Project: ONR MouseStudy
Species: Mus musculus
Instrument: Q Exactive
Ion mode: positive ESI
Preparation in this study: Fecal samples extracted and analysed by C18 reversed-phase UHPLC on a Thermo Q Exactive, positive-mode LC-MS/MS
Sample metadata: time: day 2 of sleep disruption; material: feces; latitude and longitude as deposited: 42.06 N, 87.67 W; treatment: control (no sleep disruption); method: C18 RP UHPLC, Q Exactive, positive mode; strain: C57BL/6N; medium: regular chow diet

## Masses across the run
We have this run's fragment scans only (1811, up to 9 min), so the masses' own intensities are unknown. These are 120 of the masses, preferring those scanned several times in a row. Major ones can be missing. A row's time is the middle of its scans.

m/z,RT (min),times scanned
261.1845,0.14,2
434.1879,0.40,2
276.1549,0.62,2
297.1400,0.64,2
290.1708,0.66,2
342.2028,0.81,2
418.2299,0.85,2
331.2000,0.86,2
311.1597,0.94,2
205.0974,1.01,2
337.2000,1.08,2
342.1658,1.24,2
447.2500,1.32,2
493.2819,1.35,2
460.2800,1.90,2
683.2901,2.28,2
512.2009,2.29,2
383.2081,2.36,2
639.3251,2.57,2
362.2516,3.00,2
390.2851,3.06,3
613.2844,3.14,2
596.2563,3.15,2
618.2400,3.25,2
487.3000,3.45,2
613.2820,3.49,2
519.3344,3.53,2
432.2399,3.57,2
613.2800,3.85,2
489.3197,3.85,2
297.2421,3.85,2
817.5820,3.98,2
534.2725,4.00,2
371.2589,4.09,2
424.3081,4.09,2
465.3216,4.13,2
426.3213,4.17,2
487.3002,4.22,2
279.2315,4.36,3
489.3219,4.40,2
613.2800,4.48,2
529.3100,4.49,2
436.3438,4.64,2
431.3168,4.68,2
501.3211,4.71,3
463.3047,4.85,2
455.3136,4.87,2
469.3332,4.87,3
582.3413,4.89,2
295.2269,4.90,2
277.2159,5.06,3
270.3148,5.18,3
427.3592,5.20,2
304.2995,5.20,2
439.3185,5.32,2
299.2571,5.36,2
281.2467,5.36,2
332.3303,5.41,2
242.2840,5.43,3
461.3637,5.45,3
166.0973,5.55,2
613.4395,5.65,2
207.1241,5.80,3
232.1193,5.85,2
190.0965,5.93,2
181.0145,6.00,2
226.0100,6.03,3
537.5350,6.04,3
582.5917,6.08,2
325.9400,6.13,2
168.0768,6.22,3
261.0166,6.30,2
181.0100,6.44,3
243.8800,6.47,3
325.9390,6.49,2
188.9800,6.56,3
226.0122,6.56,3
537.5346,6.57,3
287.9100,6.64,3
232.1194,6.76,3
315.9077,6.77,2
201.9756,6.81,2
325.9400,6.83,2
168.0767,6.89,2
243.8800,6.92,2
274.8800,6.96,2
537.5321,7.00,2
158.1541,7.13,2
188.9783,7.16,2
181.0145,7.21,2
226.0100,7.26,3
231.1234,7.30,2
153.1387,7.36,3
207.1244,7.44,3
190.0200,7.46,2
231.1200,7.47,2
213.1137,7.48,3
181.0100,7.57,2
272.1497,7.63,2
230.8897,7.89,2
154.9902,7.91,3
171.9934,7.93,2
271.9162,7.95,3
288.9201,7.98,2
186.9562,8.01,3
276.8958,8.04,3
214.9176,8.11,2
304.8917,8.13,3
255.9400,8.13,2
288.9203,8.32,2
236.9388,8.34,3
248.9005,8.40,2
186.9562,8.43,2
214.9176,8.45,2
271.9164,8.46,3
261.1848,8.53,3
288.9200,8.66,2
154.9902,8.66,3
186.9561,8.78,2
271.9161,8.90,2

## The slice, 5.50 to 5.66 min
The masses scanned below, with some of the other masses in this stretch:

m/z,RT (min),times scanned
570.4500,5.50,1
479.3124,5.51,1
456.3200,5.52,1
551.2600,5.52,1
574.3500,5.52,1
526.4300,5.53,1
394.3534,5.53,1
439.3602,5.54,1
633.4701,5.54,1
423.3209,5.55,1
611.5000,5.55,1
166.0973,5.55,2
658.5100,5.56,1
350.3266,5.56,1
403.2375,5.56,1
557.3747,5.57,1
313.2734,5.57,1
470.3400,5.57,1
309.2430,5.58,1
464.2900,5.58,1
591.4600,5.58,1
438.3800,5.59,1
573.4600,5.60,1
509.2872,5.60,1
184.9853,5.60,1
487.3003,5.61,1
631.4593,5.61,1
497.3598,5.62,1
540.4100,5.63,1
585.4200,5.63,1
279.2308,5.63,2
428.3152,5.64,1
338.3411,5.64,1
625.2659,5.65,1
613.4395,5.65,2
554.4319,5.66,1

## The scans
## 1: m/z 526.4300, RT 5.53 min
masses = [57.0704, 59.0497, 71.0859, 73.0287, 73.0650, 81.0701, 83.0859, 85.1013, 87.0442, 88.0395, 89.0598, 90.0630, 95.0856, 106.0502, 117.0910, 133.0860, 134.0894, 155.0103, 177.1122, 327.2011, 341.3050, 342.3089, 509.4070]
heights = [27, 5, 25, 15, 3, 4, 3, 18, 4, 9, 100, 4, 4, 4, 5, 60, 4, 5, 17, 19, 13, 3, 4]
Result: Tentatively CCCCCCCCCCCCCOCCOCCOCCOCCOCCOCCOCCO or a related isomer (C27H56O8, [M+NH4]+).
Peak assignments:
- 509.4070 C27H57O8+
- 327.2011 C14H31O8+
- 117.0910 C6H13O2+
- 87.0442 C4H7O2+
- 85.1013 C6H13+
- 73.0287 C3H5O2+
- 71.0859 C5H11+
- 59.0497 C3H7O+
- 57.0704 C4H9+

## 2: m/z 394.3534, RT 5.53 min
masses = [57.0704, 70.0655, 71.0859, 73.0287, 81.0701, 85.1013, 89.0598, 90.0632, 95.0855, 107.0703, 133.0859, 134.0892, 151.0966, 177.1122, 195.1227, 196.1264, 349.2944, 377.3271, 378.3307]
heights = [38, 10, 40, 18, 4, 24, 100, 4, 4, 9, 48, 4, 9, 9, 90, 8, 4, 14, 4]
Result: Ion C21H48NO5+, likely [M+NH4]+ of C21H44O5; structure open.
Peak assignments:
- 377.3271 C21H45O5+
- 195.1227 C8H19O5+
- 151.0966 C6H15O4+
- 107.0703 C4H11O3+
- 85.1013 C6H13+
- 73.0287 C3H5O2+
- 71.0859 C5H11+
- 57.0704 C4H9+

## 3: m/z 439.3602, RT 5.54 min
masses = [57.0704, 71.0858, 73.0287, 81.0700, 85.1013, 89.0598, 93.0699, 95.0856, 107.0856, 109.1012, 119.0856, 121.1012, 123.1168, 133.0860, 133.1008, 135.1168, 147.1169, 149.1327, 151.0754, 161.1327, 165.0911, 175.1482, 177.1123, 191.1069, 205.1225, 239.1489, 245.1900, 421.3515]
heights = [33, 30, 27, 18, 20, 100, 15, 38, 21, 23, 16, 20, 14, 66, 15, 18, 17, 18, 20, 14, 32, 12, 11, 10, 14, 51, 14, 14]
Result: Ion formula C30H47O2+; adduct and structure open.
Peak assignments:
- 245.1900 C17H25O+
- 205.1225 C13H17O2+
- 191.1069 C12H15O2+
- 175.1482 C13H19+
- 165.0911 C10H13O2+
- 161.1327 C12H17+
- 151.0754 C9H11O2+
- 149.1327 C11H17+
- 147.1169 C11H15+
- 135.1168 C10H15+
- 133.1008 C10H13+
- 123.1168 C9H15+
- 119.0856 C9H11+
- 109.1012 C8H13+
- 107.0856 C8H11+
- 95.0856 C7H11+
- 93.0699 C7H9+
- 85.1013 C6H13+
- 81.0700 C6H9+
- 73.0287 C3H5O2+
- 71.0858 C5H11+
- 57.0704 C4H9+

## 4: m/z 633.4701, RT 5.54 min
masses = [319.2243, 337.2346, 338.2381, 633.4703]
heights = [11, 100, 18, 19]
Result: Ion C36H66NaO7+, likely [M+Na]+ of C36H66O7; structure open.
Chance of each structure for C36H66O7 [M+Na]+:
- CCCCCC=CCC(O)C(O)CCCCCCCC(=O)OC(CCCCCCCC(=O)O)C(O)CC=CCCCCC (in silico) 0.06
- CCCCCC=CCC(O)C(O)CCCCCCCC(=O)OC(CC=CCCCCC)C(O)CCCCCCCC(=O)O (in silico) 0.03
- CCCCCCC(O)CC=CCCCCCCC(O)C(=O)OC(CCCCCCC=CCC(O)CCCCCC)C(=O)O (in silico) 0.03
- something else 0.88
Peak assignments:
- 633.4703 C36H66NaO7+ precursor
- 337.2346 C18H34NaO4+
- 319.2243 C18H32NaO3+

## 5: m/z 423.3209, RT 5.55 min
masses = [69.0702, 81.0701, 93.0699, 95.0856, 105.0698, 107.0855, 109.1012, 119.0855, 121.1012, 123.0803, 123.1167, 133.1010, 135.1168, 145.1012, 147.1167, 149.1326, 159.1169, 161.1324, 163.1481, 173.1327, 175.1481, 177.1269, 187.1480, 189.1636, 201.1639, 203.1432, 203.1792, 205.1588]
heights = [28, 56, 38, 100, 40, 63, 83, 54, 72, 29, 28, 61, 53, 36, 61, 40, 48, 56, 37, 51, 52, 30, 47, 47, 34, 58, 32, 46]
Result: Small ions: 173.1327 C13H17+, 163.1481 C12H19+, 161.1324 C12H17+, 159.1169 C12H15+, 149.1326 C11H17+, 147.1167 C11H15+, 145.1012 C11H13+, 135.1168 C10H15+, 133.1010 C10H13+, 123.1167 C9H15+, 119.0855 C9H11+, 109.1012 C8H13+, 107.0855 C8H11+, 105.0698 C8H9+, 95.0856 C7H11+, 93.0699 C7H9+, 81.0701 C6H9+, 69.0702 C5H9+.

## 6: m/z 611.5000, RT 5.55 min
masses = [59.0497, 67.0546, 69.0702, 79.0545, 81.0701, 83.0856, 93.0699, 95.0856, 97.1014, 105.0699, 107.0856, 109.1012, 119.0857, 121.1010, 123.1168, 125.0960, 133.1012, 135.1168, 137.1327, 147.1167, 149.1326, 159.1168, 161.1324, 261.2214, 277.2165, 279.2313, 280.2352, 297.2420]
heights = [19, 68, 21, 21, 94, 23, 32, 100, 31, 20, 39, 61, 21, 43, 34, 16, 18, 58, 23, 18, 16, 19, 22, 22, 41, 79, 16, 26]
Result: Candidate ion formulas, none certain: C40H67O4+, score 0.21. Small ions: 161.1324 C12H17+, 159.1168 C12H15+, 149.1326 C11H17+, 147.1167 C11H15+, 137.1327 C10H17+, 135.1168 C10H15+, 133.1012 C10H13+, 123.1168 C9H15+, 119.0857 C9H11+, 109.1012 C8H13+, 107.0856 C8H11+, 105.0699 C8H9+, 97.1014 C7H13+, 95.0856 C7H11+, 93.0699 C7H9+, 83.0856 C6H11+, 81.0701 C6H9+, 79.0545 C6H7+, 69.0702 C5H9+, 67.0546 C5H7+, 59.0497 C3H7O+.

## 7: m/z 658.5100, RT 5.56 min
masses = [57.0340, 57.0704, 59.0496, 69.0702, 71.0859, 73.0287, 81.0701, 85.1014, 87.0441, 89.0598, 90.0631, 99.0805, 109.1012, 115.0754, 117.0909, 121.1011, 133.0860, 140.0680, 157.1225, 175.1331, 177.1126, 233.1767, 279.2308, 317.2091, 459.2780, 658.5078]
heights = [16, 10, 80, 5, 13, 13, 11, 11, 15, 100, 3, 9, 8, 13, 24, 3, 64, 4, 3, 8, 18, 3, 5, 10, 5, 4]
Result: Tentatively CCCCCCCCCCCCOCCOCCCOCCOCCOCCOCCOCCOCCOCCOCCO or a related isomer (C33H68O11, [M+NH4]+).
Peak assignments:
- 658.5078 C33H72NO11+ precursor
- 459.2780 C20H43O11+
- 317.2091 C20H29O3+
- 279.2308 C18H31O2+
- 177.1126 C8H17O4+
- 175.1331 C9H19O3+
- 133.0860 C6H13O3+
- 117.0909 C6H13O2+
- 115.0754 C6H11O2+
- 109.1012 C8H13+
- 99.0805 C6H11O+
- 89.0598 C4H9O2+
- 87.0441 C4H7O2+
- 85.1014 C6H13+
- 81.0701 C6H9+
- 73.0287 C3H5O2+
- 71.0859 C5H11+
- 69.0702 C5H9+
- 59.0496 C3H7O+
- 57.0704 C4H9+
- 57.0340 C3H5O+

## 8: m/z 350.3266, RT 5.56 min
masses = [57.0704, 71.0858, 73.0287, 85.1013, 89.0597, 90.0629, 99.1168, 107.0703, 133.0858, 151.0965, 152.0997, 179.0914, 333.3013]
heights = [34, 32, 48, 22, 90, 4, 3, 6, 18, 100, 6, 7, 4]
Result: Tentatively 2-[2-(2-tridecoxyethoxy)ethoxy]ethanol, CCCCCCCCCCCCCOCCOCCOCCO or a related isomer (C19H40O4, [M+NH4]+).
Peak assignments:
- 151.0965 C6H15O4+
- 107.0703 C4H11O3+
- 85.1013 C6H13+
- 73.0287 C3H5O2+
- 71.0858 C5H11+
- 57.0704 C4H9+

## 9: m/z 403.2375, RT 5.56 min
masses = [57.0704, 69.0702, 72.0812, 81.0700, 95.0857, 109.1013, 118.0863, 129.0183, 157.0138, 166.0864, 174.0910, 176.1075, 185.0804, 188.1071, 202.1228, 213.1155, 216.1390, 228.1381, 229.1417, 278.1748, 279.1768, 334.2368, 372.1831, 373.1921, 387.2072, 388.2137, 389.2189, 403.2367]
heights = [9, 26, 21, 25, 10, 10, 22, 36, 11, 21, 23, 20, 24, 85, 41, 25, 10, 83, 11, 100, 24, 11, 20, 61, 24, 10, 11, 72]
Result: Candidate ion formulas, none certain: C18H35N4O4S+, score 0.08. Small ions: 118.0863 C5H12NO2+, 109.1013 C8H13+, 95.0857 C7H11+, 81.0700 C6H9+, 72.0812 C4H10N+, 69.0702 C5H9+, 57.0704 C4H9+.

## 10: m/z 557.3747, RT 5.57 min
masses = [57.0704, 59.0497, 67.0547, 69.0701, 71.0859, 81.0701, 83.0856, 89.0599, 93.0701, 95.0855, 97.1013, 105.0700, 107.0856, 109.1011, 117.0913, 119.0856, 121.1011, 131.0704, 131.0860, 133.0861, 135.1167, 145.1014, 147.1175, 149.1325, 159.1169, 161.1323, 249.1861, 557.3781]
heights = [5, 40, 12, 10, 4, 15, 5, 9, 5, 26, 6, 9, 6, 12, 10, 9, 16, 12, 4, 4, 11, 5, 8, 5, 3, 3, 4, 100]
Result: Small ions: 161.1323 C12H17+, 159.1169 C12H15+, 149.1325 C11H17+, 147.1175 C11H15+, 145.1014 C11H13+, 135.1167 C10H15+, 131.0860 C10H11+, 119.0856 C9H11+, 109.1011 C8H13+, 107.0856 C8H11+, 105.0700 C8H9+, 97.1013 C7H13+, 95.0855 C7H11+, 93.0701 C7H9+, 89.0599 C4H9O2+, 83.0856 C6H11+, 81.0701 C6H9+, 71.0859 C5H11+, 69.0701 C5H9+, 67.0547 C5H7+, 59.0497 C3H7O+, 57.0704 C4H9+. Possible markers: 89.0599 (polyethylene glycol unit).

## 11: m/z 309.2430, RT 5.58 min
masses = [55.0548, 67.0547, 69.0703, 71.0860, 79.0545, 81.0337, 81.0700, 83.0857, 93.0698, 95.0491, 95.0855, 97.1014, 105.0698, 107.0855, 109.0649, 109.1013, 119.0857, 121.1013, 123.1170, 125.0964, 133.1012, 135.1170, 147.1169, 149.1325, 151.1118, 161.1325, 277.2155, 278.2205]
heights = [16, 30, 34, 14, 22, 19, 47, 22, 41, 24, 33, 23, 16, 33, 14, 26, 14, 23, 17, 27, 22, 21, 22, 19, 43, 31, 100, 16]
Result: Probably FA 18:3;O methyl ester, C19H32O3, as [M+H]+.
Peak assignments:
- 277.2155 C18H29O2+
- 161.1325 C12H17+
- 151.1118 C10H15O+
- 149.1325 C11H17+
- 147.1169 C11H15+
- 135.1170 C10H15+
- 133.1012 C10H13+
- 125.0964 C8H13O+
- 123.1170 C9H15+
- 119.0857 C9H11+
- 109.1013 C8H13+
- 109.0649 C7H9O+
- 107.0855 C8H11+
- 105.0698 C8H9+
- 97.1014 C7H13+
- 95.0855 C7H11+
- 95.0491 C6H7O+
- 93.0698 C7H9+
- 83.0857 C6H11+
- 81.0700 C6H9+
- 81.0337 C5H5O+
- 79.0545 C6H7+
- 71.0860 C5H11+
- 69.0703 C5H9+
- 67.0547 C5H7+
- 55.0548 C4H7+

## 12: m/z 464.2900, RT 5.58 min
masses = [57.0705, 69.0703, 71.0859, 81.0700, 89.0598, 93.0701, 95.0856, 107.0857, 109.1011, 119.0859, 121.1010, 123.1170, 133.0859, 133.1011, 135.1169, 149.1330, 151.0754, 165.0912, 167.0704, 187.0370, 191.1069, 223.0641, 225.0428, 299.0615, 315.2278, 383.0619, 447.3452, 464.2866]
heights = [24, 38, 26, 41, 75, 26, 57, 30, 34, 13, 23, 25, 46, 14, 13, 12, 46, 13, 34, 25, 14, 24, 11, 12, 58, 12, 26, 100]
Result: Small ions: 149.1330 C11H17+, 135.1169 C10H15+, 133.1011 C10H13+, 123.1170 C9H15+, 119.0859 C9H11+, 109.1011 C8H13+, 107.0857 C8H11+, 95.0856 C7H11+, 93.0701 C7H9+, 89.0598 C4H9O2+, 81.0700 C6H9+, 71.0859 C5H11+, 69.0703 C5H9+, 57.0705 C4H9+. Possible markers: 89.0598 (polyethylene glycol unit).

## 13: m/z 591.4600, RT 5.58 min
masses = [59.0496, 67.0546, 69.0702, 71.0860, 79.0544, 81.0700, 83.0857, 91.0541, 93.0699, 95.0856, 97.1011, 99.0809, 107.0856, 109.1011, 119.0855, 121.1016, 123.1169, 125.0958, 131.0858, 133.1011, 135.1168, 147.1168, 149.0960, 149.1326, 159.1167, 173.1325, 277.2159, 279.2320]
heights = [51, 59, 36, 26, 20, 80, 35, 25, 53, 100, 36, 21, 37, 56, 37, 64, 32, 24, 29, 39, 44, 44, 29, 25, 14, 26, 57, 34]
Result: Small ions: 173.1325 C13H17+, 159.1167 C12H15+, 149.1326 C11H17+, 147.1168 C11H15+, 135.1168 C10H15+, 133.1011 C10H13+, 131.0858 C10H11+, 123.1169 C9H15+, 119.0855 C9H11+, 109.1011 C8H13+, 107.0856 C8H11+, 97.1011 C7H13+, 95.0856 C7H11+, 93.0699 C7H9+, 91.0541 C7H7+, 83.0857 C6H11+, 81.0700 C6H9+, 79.0544 C6H7+, 71.0860 C5H11+, 69.0702 C5H9+, 67.0546 C5H7+, 59.0496 C3H7O+. Possible markers: 91.0541 (benzyl or tropylium).

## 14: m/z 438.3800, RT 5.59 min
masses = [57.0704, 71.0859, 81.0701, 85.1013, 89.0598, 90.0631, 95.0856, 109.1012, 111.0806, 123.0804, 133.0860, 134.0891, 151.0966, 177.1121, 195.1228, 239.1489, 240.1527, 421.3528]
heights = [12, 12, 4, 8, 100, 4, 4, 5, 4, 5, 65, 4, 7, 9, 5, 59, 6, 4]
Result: Ion C23H52NO6+, likely [M+NH4]+ of C23H48O6; structure open. Class: Organooxygen compounds.
Chance of each structure for C23H48O6 [M+NH4]+:
- 2-[2-[2-[2-(2-tridecoxyethoxy)ethoxy]ethoxy]ethoxy]ethanol, CCCCCCCCCCCCCOCCOCCOCCOCCOCCO 0.13
- CCCCCCCCCCCC(C)OCCOCCOCCOCCOCCO (in silico) 0.08
- CCCCCCCC(CCCCC)OCCOCCOCCOCCOCCO 0.03
- something else 0.76
Peak assignments:
- 421.3528 C23H49O6+
- 239.1489 C10H23O6+
- 195.1228 C8H19O5+
- 151.0966 C6H15O4+
- 123.0804 C8H11O+
- 109.1012 C8H13+
- 95.0856 C7H11+
- 85.1013 C6H13+
- 81.0701 C6H9+
- 71.0859 C5H11+
- 57.0704 C4H9+

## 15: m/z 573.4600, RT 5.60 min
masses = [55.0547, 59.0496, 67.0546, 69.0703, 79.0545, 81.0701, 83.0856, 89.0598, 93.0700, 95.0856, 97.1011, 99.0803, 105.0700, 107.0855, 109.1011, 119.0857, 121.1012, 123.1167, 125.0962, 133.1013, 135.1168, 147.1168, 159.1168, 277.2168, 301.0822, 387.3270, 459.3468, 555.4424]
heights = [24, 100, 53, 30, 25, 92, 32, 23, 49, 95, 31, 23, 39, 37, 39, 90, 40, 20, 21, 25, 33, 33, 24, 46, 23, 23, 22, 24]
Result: Candidate ion formulas, none certain: C35H61N2O4+, score 0.14. Small ions: 159.1168 C12H15+, 147.1168 C11H15+, 135.1168 C10H15+, 133.1013 C10H13+, 123.1167 C9H15+, 119.0857 C9H11+, 109.1011 C8H13+, 107.0855 C8H11+, 105.0700 C8H9+, 97.1011 C7H13+, 95.0856 C7H11+, 93.0700 C7H9+, 89.0598 C4H9O2+, 83.0856 C6H11+, 81.0701 C6H9+, 79.0545 C6H7+, 69.0703 C5H9+, 67.0546 C5H7+, 59.0496 C3H7O+, 55.0547 C4H7+. Possible markers: 89.0598 (polyethylene glycol unit).

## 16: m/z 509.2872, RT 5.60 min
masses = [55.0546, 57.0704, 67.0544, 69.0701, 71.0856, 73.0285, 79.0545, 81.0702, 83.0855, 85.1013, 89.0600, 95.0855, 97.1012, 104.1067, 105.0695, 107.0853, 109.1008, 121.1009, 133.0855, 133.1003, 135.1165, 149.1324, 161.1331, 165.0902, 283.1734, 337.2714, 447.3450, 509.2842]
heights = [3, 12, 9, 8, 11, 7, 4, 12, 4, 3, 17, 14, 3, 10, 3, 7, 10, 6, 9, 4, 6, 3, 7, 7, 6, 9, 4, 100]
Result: Ion C29H42NaO6+, likely [M+Na]+ of C29H42O6; structure open. This ion alone may not settle the call.
Peak assignments:
- 509.2842 C29H42NaO6+ precursor
- 165.0902 C10H13O2+
- 161.1331 C12H17+
- 149.1324 C11H17+
- 135.1165 C10H15+
- 133.1003 C10H13+
- 109.1008 C8H13+
- 107.0853 C8H11+
- 105.0695 C8H9+
- 97.1012 C7H13+
- 95.0855 C7H11+
- 85.1013 C6H13+
- 83.0855 C6H11+
- 81.0702 C6H9+
- 79.0545 C6H7+
- 73.0285 C3H5O2+
- 71.0856 C5H11+
- 69.0701 C5H9+
- 67.0544 C5H7+
- 57.0704 C4H9+
- 55.0546 C4H7+

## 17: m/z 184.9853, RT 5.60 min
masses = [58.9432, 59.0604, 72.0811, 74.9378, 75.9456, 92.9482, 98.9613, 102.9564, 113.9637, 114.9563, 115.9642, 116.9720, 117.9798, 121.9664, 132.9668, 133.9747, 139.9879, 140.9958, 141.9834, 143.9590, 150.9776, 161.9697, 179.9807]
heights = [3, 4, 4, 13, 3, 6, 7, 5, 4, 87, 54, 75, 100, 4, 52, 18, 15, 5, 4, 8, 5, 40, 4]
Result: Reads as inorganic or metal-containing ion.

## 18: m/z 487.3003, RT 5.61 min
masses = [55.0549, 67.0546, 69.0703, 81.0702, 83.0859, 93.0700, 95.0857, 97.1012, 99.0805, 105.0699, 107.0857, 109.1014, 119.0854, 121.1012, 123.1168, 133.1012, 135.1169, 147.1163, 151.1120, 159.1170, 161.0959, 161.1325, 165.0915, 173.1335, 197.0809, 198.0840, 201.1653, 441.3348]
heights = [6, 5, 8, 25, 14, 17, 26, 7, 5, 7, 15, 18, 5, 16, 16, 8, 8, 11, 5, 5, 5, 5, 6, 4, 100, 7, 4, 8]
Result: Ion formula C29H43O6+; adduct and structure open.
Peak assignments:
- 201.1653 C15H21+
- 197.0809 C10H13O4+
- 173.1335 C13H17+
- 165.0915 C10H13O2+
- 161.1325 C12H17+
- 161.0959 C11H13O+
- 159.1170 C12H15+
- 151.1120 C10H15O+
- 147.1163 C11H15+
- 135.1169 C10H15+
- 133.1012 C10H13+
- 123.1168 C9H15+
- 119.0854 C9H11+
- 109.1014 C8H13+
- 107.0857 C8H11+
- 105.0699 C8H9+
- 99.0805 C6H11O+
- 97.1012 C7H13+
- 95.0857 C7H11+
- 93.0700 C7H9+
- 83.0859 C6H11+
- 81.0702 C6H9+
- 69.0703 C5H9+
- 67.0546 C5H7+
- 55.0549 C4H7+

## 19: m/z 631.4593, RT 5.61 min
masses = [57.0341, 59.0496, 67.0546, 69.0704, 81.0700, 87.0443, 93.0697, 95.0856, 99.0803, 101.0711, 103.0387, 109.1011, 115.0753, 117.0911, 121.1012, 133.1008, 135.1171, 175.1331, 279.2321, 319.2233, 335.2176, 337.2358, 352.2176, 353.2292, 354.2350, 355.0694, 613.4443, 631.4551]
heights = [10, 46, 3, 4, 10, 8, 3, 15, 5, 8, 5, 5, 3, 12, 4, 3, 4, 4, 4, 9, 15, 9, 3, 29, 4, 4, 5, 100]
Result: Best ion formula, uncertain: C36H64NaO7+.
Peak assignments:
- 631.4551 C36H64NaO7+ precursor
- 613.4443 C36H62NaO6+
- 353.2292 C18H34NaO5+
- 335.2176 C18H32NaO4+
- 319.2233 C18H32NaO3+
- 279.2321 C18H31O2+
- 175.1331 C9H19O3+
- 135.1171 C10H15+
- 133.1008 C10H13+
- 117.0911 C6H13O2+
- 115.0753 C6H11O2+
- 109.1011 C8H13+
- 103.0387 C4H7O3+
- 99.0803 C6H11O+
- 95.0856 C7H11+
- 93.0697 C7H9+
- 87.0443 C4H7O2+
- 81.0700 C6H9+
- 69.0704 C5H9+
- 67.0546 C5H7+
- 59.0496 C3H7O+
- 57.0341 C3H5O+

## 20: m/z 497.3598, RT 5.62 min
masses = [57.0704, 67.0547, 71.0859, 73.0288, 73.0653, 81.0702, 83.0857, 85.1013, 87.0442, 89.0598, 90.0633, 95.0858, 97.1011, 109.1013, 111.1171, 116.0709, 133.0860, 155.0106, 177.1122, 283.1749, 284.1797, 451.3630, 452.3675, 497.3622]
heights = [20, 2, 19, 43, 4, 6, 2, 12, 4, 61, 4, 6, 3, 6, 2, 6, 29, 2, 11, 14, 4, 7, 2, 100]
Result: Ion C30H50NaO4+, likely [M+Na]+ of C30H50O4; structure open. This ion alone may not settle the call.
Peak assignments:
- 497.3622 C30H50NaO4+ precursor
- 109.1013 C8H13+
- 97.1011 C7H13+
- 95.0858 C7H11+
- 87.0442 C4H7O2+
- 85.1013 C6H13+
- 81.0702 C6H9+
- 73.0653 C4H9O+
- 73.0288 C3H5O2+
- 71.0859 C5H11+
- 57.0704 C4H9+

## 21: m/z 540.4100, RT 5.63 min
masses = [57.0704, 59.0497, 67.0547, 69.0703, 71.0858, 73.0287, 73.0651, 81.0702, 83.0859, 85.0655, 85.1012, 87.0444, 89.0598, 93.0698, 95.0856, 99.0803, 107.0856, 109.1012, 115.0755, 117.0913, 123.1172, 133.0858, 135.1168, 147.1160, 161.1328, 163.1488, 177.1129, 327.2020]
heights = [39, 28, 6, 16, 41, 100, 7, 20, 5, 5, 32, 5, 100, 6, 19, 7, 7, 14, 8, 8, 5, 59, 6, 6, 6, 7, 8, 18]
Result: Ion C27H58NO9+, likely [M+NH4]+ of C27H54O9; structure open.
Chance of each structure for C27H54O9 [M+NH4]+:
- CCCCCCCCCCCCC(=O)OCCOCCOCCOCCOCCOCCOCCO (in silico) 0.12
- something else 0.88
Peak assignments:
- 327.2020 C14H31O8+
- 177.1129 C8H17O4+
- 163.1488 C12H19+
- 161.1328 C12H17+
- 147.1160 C11H15+
- 135.1168 C10H15+
- 133.0858 C6H13O3+
- 123.1172 C9H15+
- 117.0913 C6H13O2+
- 115.0755 C6H11O2+
- 109.1012 C8H13+
- 107.0856 C8H11+
- 99.0803 C6H11O+
- 95.0856 C7H11+
- 93.0698 C7H9+
- 89.0598 C4H9O2+
- 87.0444 C4H7O2+
- 85.1012 C6H13+
- 85.0655 C5H9O+
- 83.0859 C6H11+
- 81.0702 C6H9+
- 73.0651 C4H9O+
- 73.0287 C3H5O2+
- 71.0858 C5H11+
- 69.0703 C5H9+
- 67.0547 C5H7+
- 59.0497 C3H7O+
- 57.0704 C4H9+

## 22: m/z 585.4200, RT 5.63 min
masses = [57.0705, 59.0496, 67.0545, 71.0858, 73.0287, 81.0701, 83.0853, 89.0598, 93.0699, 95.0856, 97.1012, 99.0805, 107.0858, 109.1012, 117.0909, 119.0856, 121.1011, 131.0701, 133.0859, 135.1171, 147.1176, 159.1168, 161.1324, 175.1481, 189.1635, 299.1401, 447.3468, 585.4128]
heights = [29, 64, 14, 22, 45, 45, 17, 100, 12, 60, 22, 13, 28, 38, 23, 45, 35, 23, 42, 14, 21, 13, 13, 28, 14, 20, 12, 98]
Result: Candidate ion formulas, none certain: C29H61O11+, score 0.14. Small ions: 161.1324 C12H17+, 159.1168 C12H15+, 147.1176 C11H15+, 135.1171 C10H15+, 119.0856 C9H11+, 109.1012 C8H13+, 107.0858 C8H11+, 97.1012 C7H13+, 95.0856 C7H11+, 93.0699 C7H9+, 89.0598 C4H9O2+, 83.0853 C6H11+, 81.0701 C6H9+, 73.0287 C3H5O2+, 71.0858 C5H11+, 67.0545 C5H7+, 59.0496 C3H7O+, 57.0705 C4H9+. Possible markers: 89.0598 (polyethylene glycol unit).

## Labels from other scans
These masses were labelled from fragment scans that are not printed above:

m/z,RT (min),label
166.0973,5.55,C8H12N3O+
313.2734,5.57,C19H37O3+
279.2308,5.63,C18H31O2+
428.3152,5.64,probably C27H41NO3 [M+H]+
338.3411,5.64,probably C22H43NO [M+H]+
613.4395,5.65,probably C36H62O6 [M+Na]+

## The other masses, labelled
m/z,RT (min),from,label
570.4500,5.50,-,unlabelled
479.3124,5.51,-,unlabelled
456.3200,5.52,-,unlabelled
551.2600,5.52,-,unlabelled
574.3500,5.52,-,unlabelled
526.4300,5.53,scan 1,"tentatively CCCCCCCCCCCCCOCCOCCOCCOCCOCCOCCOCCO or an isomer, C27H56O8 [M+NH4]+, usually a lab contaminant"
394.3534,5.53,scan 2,"probably C21H44O5 [M+NH4]+, in a PEG-type series, so probably a contaminant"
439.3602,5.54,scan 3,C30H47O2+
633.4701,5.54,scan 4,probably C36H66O7 [M+Na]+
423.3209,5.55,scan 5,unlabelled
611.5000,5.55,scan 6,unlabelled
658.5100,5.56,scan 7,"tentatively CCCCCCCCCCCCOCCOCCCOCCOCCOCCOCCOCCOCCOCCOCCO or an isomer, C33H68O11 [M+NH4]+, usually a lab contaminant"
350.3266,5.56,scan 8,"tentatively 2-[2-(2-tridecoxyethoxy)ethoxy]ethanol or an isomer, C19H40O4 [M+NH4]+, usually a lab contaminant"
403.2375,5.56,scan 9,unlabelled
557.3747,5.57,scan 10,unlabelled
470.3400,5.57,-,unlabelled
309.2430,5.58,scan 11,"likely FA 18:3;O methyl ester, C19H32O3 [M+H]+"
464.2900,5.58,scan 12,unlabelled
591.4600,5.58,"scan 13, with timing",probably [M+H]+ of the molecule that gives 613.4395 (C36H62O6)
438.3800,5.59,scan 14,"probably C23H48O6 [M+NH4]+, in a PEG-type series, so probably a contaminant"
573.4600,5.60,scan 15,unlabelled
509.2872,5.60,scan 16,probably C29H42O6 [M+Na]+
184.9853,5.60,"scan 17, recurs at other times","probably an inorganic or metal-containing ion (perhaps background, or a peak's tail)"
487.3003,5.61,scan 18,C29H43O6+
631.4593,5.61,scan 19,tentatively C36H64NaO7+
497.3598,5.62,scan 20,probably C30H50O4 [M+Na]+
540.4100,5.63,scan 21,probably C27H54O9 [M+NH4]+
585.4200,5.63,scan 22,unlabelled
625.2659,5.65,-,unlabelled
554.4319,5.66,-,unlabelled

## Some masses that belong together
- At 5.65 min, 2 masses probably come from one molecule, C36H62O6: 613.4395 [M+Na]+ and 591.4600 [M+H]+.